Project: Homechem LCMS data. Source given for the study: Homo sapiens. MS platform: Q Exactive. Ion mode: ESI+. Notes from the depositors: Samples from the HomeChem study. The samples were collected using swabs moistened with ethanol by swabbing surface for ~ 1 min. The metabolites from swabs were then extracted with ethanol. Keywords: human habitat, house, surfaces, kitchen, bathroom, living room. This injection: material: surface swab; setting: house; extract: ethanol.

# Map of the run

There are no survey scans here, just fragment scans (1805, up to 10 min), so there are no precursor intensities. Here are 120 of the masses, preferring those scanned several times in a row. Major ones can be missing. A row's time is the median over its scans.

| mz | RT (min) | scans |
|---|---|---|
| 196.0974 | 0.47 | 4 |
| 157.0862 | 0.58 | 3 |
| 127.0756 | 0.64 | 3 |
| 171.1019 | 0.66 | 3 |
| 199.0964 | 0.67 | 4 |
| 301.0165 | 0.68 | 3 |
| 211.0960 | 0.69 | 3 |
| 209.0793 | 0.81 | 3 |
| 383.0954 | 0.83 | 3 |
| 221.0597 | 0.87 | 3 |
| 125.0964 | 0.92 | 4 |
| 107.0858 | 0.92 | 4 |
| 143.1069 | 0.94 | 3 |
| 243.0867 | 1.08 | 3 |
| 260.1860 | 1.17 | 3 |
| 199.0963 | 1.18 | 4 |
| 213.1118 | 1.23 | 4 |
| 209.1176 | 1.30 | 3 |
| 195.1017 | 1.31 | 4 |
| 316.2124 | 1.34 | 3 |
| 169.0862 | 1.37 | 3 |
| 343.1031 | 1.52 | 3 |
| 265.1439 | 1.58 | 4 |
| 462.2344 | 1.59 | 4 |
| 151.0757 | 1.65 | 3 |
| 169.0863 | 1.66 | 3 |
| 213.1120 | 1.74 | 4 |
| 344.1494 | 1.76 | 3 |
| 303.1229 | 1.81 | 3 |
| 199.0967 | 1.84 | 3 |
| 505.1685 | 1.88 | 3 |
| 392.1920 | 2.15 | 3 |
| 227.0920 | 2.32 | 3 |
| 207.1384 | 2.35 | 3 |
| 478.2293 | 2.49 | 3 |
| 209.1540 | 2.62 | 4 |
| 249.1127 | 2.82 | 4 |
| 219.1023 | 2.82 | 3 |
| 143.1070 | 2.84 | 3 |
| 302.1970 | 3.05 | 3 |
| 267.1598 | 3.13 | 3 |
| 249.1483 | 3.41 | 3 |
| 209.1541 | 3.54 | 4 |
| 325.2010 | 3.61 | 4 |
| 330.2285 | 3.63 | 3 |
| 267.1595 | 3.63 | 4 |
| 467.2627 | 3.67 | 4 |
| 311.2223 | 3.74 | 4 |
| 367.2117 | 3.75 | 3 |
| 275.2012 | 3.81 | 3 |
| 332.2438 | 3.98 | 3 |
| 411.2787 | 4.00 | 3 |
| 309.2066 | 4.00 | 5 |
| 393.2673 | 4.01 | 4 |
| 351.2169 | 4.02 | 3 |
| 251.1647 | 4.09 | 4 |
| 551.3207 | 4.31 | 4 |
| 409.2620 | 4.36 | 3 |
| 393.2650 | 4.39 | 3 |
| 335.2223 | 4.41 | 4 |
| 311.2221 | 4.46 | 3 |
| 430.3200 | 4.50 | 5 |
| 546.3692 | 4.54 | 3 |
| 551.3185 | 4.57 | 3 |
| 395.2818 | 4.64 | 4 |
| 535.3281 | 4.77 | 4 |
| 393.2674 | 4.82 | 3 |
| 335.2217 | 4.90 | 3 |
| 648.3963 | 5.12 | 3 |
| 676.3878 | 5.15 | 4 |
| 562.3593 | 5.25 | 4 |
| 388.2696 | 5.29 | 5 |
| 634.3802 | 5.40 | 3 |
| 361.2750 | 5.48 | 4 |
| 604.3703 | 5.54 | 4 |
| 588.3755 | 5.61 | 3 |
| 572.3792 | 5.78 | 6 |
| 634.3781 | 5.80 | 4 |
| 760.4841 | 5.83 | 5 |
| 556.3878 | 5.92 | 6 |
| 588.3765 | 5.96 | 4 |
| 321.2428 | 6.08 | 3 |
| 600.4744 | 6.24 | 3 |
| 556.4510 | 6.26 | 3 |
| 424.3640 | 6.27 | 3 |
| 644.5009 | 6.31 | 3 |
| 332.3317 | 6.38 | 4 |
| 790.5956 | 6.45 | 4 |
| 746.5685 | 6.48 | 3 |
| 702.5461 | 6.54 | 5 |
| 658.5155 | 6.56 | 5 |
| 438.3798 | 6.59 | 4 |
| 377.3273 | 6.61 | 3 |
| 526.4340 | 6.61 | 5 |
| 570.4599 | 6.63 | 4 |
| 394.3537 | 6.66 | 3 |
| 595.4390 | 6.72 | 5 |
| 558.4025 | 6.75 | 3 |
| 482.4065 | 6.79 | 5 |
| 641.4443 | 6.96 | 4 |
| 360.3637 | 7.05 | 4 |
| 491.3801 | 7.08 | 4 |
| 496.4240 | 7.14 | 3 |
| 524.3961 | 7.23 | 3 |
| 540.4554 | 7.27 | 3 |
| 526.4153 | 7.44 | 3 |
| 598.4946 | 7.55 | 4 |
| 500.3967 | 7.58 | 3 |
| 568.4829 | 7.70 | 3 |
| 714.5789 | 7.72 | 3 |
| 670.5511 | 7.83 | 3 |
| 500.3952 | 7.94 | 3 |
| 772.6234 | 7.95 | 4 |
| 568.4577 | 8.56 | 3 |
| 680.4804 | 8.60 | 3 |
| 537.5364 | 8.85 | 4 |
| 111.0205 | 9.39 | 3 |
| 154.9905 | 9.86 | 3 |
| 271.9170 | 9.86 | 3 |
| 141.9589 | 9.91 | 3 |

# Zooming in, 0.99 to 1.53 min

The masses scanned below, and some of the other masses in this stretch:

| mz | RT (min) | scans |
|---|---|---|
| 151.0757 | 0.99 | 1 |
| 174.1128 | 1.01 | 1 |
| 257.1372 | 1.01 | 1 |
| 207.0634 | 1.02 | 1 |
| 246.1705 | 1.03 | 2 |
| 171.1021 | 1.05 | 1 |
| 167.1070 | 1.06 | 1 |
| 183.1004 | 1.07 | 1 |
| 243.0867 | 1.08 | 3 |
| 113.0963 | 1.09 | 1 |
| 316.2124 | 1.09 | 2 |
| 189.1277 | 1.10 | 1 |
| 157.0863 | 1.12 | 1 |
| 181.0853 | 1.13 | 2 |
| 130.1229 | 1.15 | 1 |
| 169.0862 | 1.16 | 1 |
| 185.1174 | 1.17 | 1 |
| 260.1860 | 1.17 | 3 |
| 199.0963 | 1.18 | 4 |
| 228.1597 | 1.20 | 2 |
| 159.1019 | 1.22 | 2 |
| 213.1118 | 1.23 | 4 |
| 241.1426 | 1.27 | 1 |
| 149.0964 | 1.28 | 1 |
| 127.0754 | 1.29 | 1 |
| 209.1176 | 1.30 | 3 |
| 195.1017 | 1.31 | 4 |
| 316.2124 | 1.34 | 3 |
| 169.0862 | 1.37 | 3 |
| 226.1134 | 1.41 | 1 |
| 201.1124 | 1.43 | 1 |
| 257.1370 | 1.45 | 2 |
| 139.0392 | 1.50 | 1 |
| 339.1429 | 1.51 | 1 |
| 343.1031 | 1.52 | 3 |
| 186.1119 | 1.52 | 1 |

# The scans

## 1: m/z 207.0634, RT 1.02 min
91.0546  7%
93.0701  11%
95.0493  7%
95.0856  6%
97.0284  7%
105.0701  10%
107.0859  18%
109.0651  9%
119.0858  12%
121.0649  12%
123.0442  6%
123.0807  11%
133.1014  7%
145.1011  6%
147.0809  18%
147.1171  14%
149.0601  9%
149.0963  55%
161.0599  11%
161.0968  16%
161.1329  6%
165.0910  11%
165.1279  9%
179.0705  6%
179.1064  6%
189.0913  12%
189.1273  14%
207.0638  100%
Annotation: Tentative composition C9H12NaO4+. This ion alone may not settle the call.

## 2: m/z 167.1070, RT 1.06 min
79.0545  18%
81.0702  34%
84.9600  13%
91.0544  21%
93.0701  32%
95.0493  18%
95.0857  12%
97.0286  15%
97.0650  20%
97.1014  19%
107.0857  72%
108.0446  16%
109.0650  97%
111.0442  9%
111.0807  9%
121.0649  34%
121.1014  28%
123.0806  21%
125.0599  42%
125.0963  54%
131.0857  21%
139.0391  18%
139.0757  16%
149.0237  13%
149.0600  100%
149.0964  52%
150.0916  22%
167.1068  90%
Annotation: Losses from the precursor: H2O to 149.0964, C3H6 to 125.0599, C2H6O to 121.0649, C2H4O2 to 107.0857. Assigned ions: 149.0964 C10H13O+, 125.0599 C7H9O2+, 121.0649 C8H9O+, 109.0650 C7H9O+, 107.0857 C8H11+, 81.0702 C6H9+. Ion C10H15O2+, likely [M+H]+ of C10H14O2; structure open. Estimated probability 0.84.

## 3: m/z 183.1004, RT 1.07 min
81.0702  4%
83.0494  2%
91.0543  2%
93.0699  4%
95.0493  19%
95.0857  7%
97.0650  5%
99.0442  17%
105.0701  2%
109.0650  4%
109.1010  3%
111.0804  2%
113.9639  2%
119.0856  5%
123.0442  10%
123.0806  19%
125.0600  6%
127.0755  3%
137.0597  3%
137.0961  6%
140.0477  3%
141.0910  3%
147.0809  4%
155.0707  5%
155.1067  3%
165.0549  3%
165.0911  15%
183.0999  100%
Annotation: Losses from the precursor: C2H2O3 to 109.1010. Small ions: 125.0600 C7H9O2+, 123.0442 C7H7O2+, 99.0442 C5H7O2+, 95.0857 C7H11+, 95.0493 C6H7O+.

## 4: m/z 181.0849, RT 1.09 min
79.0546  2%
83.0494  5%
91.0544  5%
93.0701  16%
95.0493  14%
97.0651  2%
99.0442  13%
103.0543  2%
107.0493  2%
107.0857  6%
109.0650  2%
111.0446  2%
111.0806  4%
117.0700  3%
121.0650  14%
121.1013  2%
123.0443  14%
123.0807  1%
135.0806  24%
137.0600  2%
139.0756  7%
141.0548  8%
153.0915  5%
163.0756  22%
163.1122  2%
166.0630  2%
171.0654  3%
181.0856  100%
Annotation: Small ions: 123.0443 C7H7O2+, 121.0650 C8H9O+, 99.0442 C5H7O2+, 95.0493 C6H7O+, 93.0701 C7H9+.

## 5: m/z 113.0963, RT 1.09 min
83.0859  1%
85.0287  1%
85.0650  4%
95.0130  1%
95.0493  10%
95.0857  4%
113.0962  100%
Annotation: Losses from the precursor: H2O to 95.0857, C2H4 to 85.0650. Assigned ions: 95.0857 C7H11+, 85.0650 C5H9O+. Ion C7H13O+, likely [M+H]+ of C7H12O; structure open.

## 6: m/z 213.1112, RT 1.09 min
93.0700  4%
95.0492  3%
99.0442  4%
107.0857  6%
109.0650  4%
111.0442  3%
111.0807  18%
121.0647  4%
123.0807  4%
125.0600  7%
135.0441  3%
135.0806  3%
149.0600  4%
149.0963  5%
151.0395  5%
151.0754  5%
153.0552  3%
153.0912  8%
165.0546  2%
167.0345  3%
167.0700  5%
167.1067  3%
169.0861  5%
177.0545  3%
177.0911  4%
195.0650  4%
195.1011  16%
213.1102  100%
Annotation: Losses from the precursor: H2O to 195.1011, 2 H2O to 177.0911, C2H6O to 167.0700, CH2O2 + H2O to 149.0963. Ion C9H18NaO4+, likely [M+Na]+ of C9H18O4; structure open. A better scan would help confirm this. Estimated probability 0.70.

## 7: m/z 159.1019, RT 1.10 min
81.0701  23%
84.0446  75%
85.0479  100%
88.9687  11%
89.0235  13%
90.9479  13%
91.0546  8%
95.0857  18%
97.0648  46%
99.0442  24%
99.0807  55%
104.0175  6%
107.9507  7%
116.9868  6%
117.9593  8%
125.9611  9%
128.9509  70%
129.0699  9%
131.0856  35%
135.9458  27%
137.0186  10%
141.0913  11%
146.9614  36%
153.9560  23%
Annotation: Losses from the precursor: H2O to 141.0913, C2H4O2 to 99.0807, CH2O2 + H2O to 95.0857. Fragment formulas: 99.0807 C6H11O+, 99.0442 C5H7O2+, 97.0648 C6H9O+, 95.0857 C7H11+, 89.0235 C3H5O3+, 81.0701 C6H9+. Ion C8H15O3+, likely [M+H]+ of C8H14O3; structure open. Much of the strong signal is not assigned to this ion.

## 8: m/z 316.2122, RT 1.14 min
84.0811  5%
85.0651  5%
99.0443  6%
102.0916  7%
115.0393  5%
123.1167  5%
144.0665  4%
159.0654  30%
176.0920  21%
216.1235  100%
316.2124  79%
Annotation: Fragment formulas: 216.1235 C10H18NO4+, 159.0654 C7H11O4+. [M+H]+ of C16H29NO5; best candidate, uncertain: COC(=O)CCC(=O)OCCN1C(C)(C)CC(O)CC1(C)C. Estimated probability 0.66.
Chance of each structure for C16H29NO5 [M+H]+:
- COC(=O)CCC(=O)OCCN1C(C)(C)CC(O)CC1(C)C 0.66
- C=C(CC(=O)OC)OOCCN1C(C)(C)CC(O)CC1(C)C 0.06
- COC(=O)CCC(=O)OCCN1C(C)(C)CCC(O)C1(C)C 0.03
- not listed 0.25

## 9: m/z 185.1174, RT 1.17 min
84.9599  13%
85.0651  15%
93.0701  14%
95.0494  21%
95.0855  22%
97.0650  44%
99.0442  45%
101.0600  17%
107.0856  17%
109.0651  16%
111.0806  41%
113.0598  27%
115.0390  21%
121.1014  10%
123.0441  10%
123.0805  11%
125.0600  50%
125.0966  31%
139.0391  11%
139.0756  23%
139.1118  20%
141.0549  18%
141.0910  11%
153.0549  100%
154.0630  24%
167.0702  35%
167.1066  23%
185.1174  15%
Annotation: Losses from the precursor: H2O to 167.1066, CH2O2 to 139.1118, C2H6O to 139.0756. Peaks explained: 125.0600 C7H9O2+, 111.0806 C7H11O+, 99.0442 C5H7O2+, 97.0650 C6H9O+. Ion C10H17O3+, likely [M+H]+ of C10H16O3; structure open. Estimated probability 0.86.

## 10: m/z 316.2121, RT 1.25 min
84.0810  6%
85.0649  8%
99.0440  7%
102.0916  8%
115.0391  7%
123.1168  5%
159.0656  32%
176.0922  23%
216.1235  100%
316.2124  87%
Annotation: Fragment formulas: 216.1235 C10H18NO4+, 159.0656 C7H11O4+. [M+H]+ of C16H29NO5; best candidate, uncertain: COC(=O)CCC(=O)OCCN1C(C)(C)CC(O)CC1(C)C. Estimated probability 0.66.
Chance of each structure for C16H29NO5 [M+H]+:
- COC(=O)CCC(=O)OCCN1C(C)(C)CC(O)CC1(C)C 0.66
- C=C(CC(=O)OC)OOCCN1C(C)(C)CC(O)CC1(C)C 0.06
- COC(=O)CCC(=O)OCCN1C(C)(C)CCC(O)C1(C)C 0.03
- not listed 0.25

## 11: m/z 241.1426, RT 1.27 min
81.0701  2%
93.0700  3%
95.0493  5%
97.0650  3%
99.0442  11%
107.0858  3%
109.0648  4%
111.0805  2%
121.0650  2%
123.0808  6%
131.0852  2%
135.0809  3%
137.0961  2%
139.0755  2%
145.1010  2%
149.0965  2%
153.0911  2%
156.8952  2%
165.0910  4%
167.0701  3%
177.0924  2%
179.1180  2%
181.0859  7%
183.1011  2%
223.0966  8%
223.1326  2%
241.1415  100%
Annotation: Losses from the precursor: H2O to 223.1326. Small ions: 107.0858 C8H11+, 99.0442 C5H7O2+, 97.0650 C6H9O+, 95.0493 C6H7O+, 93.0700 C7H9+.

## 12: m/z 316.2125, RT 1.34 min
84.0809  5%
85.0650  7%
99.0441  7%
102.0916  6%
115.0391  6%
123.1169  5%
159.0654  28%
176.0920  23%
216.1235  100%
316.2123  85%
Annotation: Assigned ions: 216.1235 C10H18NO4+, 159.0654 C7H11O4+. [M+H]+ of C16H29NO5; best candidate, uncertain: COC(=O)CCC(=O)OCCN1C(C)(C)CC(O)CC1(C)C. Estimated probability 0.66.
Chance of each structure for C16H29NO5 [M+H]+:
- COC(=O)CCC(=O)OCCN1C(C)(C)CC(O)CC1(C)C 0.66
- C=C(CC(=O)OC)OOCCN1C(C)(C)CC(O)CC1(C)C 0.06
- COC(=O)CCC(=O)OCCN1C(C)(C)CCC(O)C1(C)C 0.03
- not listed 0.25

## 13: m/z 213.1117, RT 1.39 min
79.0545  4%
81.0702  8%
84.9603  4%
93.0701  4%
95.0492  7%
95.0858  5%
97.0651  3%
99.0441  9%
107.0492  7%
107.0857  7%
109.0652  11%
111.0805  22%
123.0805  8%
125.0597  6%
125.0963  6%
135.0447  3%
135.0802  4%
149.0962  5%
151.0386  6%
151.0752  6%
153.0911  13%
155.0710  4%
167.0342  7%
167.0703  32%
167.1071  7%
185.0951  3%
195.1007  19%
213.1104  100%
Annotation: Losses from the precursor: H2O to 195.1007, C2H6O to 167.0703, C2H4O2 to 153.0911, C5H8O4 to 81.0702. Small ions: 111.0805 C7H11O+, 109.0652 C7H9O+, 107.0492 C7H7O+, 99.0441 C5H7O2+, 81.0702 C6H9+.

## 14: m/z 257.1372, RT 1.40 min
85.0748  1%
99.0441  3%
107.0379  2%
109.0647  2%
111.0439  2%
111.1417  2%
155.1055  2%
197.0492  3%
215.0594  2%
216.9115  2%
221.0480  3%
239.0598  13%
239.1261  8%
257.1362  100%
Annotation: Losses from the precursor: H2O to 239.1261. Tentative composition C11H22NaO5+. A better scan would help confirm this.

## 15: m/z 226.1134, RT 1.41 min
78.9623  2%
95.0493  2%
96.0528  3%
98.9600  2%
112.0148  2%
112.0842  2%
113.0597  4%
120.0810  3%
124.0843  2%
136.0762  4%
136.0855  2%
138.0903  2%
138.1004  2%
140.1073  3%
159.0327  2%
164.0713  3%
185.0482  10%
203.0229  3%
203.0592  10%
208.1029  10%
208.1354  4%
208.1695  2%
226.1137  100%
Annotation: Losses from the precursor: H2O to 208.1029.

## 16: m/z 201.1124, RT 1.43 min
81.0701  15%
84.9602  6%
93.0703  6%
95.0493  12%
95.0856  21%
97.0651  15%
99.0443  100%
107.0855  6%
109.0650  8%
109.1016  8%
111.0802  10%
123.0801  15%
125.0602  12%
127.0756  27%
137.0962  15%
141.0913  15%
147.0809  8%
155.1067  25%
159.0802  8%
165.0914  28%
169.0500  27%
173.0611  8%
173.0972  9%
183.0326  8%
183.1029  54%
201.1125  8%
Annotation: Losses from the precursor: H2O to 183.1029, 2 H2O to 165.0914, CH2O2 to 155.1067, CH2O2 + H2O to 137.0962. Assigned ions: 165.0914 C10H13O2+, 155.1067 C9H15O2+, 137.0962 C9H13O+, 127.0756 C7H11O2+, 99.0443 C5H7O2+, 95.0856 C7H11+. Ion C10H17O4+, likely [M+H]+ of C10H16O4; structure open. Estimated probability 0.89.
Chance of each structure for C10H16O4 [M+H]+:
- 6,9-dioxo-decanoic acid, CC(=O)CCC(=O)CCCCC(=O)O 0.31
- not listed 0.69

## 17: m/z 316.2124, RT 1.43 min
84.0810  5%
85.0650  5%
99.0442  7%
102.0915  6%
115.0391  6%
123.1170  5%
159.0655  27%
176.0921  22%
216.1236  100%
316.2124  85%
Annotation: Peaks explained: 216.1236 C10H18NO4+, 176.0921 C7H14NO4+, 159.0655 C7H11O4+. [M+H]+ of C16H29NO5; best candidate, uncertain: COC(=O)CCC(=O)OCCN1C(C)(C)CC(O)CC1(C)C. Estimated probability 0.66.
Chance of each structure for C16H29NO5 [M+H]+:
- COC(=O)CCC(=O)OCCN1C(C)(C)CC(O)CC1(C)C 0.66
- C=C(CC(=O)OC)OOCCN1C(C)(C)CC(O)CC1(C)C 0.06
- COC(=O)CCC(=O)OCCN1C(C)(C)CCC(O)C1(C)C 0.03
- not listed 0.25

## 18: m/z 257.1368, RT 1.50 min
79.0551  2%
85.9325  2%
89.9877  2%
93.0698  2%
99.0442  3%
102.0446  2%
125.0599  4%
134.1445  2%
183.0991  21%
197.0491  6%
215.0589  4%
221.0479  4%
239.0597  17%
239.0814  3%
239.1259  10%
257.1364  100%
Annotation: Losses from the precursor: H2O to 239.1259. Assigned ions: 239.1259 C11H20NaO4+, 183.0991 C8H16NaO3+, 125.0599 C7H9O2+. Tentative composition C11H22NaO5+. Estimated probability 0.71.

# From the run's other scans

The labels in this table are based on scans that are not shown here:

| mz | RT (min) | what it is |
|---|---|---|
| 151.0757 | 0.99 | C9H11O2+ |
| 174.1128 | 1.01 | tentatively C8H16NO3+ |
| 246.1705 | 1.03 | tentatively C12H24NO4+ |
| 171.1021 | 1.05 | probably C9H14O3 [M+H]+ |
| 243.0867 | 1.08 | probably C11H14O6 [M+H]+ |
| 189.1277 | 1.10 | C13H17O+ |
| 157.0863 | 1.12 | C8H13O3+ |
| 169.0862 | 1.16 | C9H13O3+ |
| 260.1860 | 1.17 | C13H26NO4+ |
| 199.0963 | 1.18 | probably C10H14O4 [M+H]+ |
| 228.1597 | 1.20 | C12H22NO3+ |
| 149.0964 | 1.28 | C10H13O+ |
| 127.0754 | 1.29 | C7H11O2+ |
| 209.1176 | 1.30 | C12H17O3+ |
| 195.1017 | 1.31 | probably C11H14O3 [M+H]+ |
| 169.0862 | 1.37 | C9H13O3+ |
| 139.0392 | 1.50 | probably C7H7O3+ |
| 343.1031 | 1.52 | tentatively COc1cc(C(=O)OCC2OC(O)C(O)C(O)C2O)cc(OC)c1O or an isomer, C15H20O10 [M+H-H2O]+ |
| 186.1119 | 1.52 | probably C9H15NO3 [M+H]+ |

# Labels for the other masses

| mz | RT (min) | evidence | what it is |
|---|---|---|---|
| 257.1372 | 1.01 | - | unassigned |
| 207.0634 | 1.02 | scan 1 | tentatively C9H12NaO4+ |
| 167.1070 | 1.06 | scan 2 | probably C10H14O2 [M+H]+ |
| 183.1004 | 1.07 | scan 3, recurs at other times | unassigned (perhaps background, or a peak's tail) |
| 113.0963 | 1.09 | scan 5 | probably C7H12O [M+H]+ |
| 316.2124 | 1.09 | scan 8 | tentatively COC(=O)CCC(=O)OCCN1C(C)(C)CC(O)CC1(C)C, C16H29NO5 [M+H]+, usually a lab contaminant |
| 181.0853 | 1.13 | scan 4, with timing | probably [M+H-H2O]+ of the molecule that gives 199.0963 (C10H14O4) |
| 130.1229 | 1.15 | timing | probably [M+NH4]+ of the molecule that gives 113.0963 (C7H12O) |
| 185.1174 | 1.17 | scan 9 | probably C10H16O3 [M+H]+ |
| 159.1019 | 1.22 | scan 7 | probably C8H14O3 [M+H]+ (the spectrum may be mixed) |
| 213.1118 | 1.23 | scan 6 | probably C9H18O4 [M+Na]+ |
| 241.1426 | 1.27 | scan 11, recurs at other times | unassigned (perhaps background, or a peak's tail) |
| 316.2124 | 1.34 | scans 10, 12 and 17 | tentatively COC(=O)CCC(=O)OCCN1C(C)(C)CC(O)CC1(C)C, C16H29NO5 [M+H]+, usually a lab contaminant |
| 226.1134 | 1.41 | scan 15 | unassigned |
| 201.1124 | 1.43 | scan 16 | probably C10H16O4 [M+H]+ |
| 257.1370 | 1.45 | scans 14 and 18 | tentatively C11H22NaO5+ |
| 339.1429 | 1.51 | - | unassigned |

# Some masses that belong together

- At 1.09 min, 2 masses probably come from one molecule, C7H12O: 113.0963 [M+H]+ and 130.1229 [M+NH4]+.
- At 1.18 min, 2 masses probably come from one molecule, C10H14O4: 199.0963 [M+H]+ and 181.0853 [M+H-H2O]+.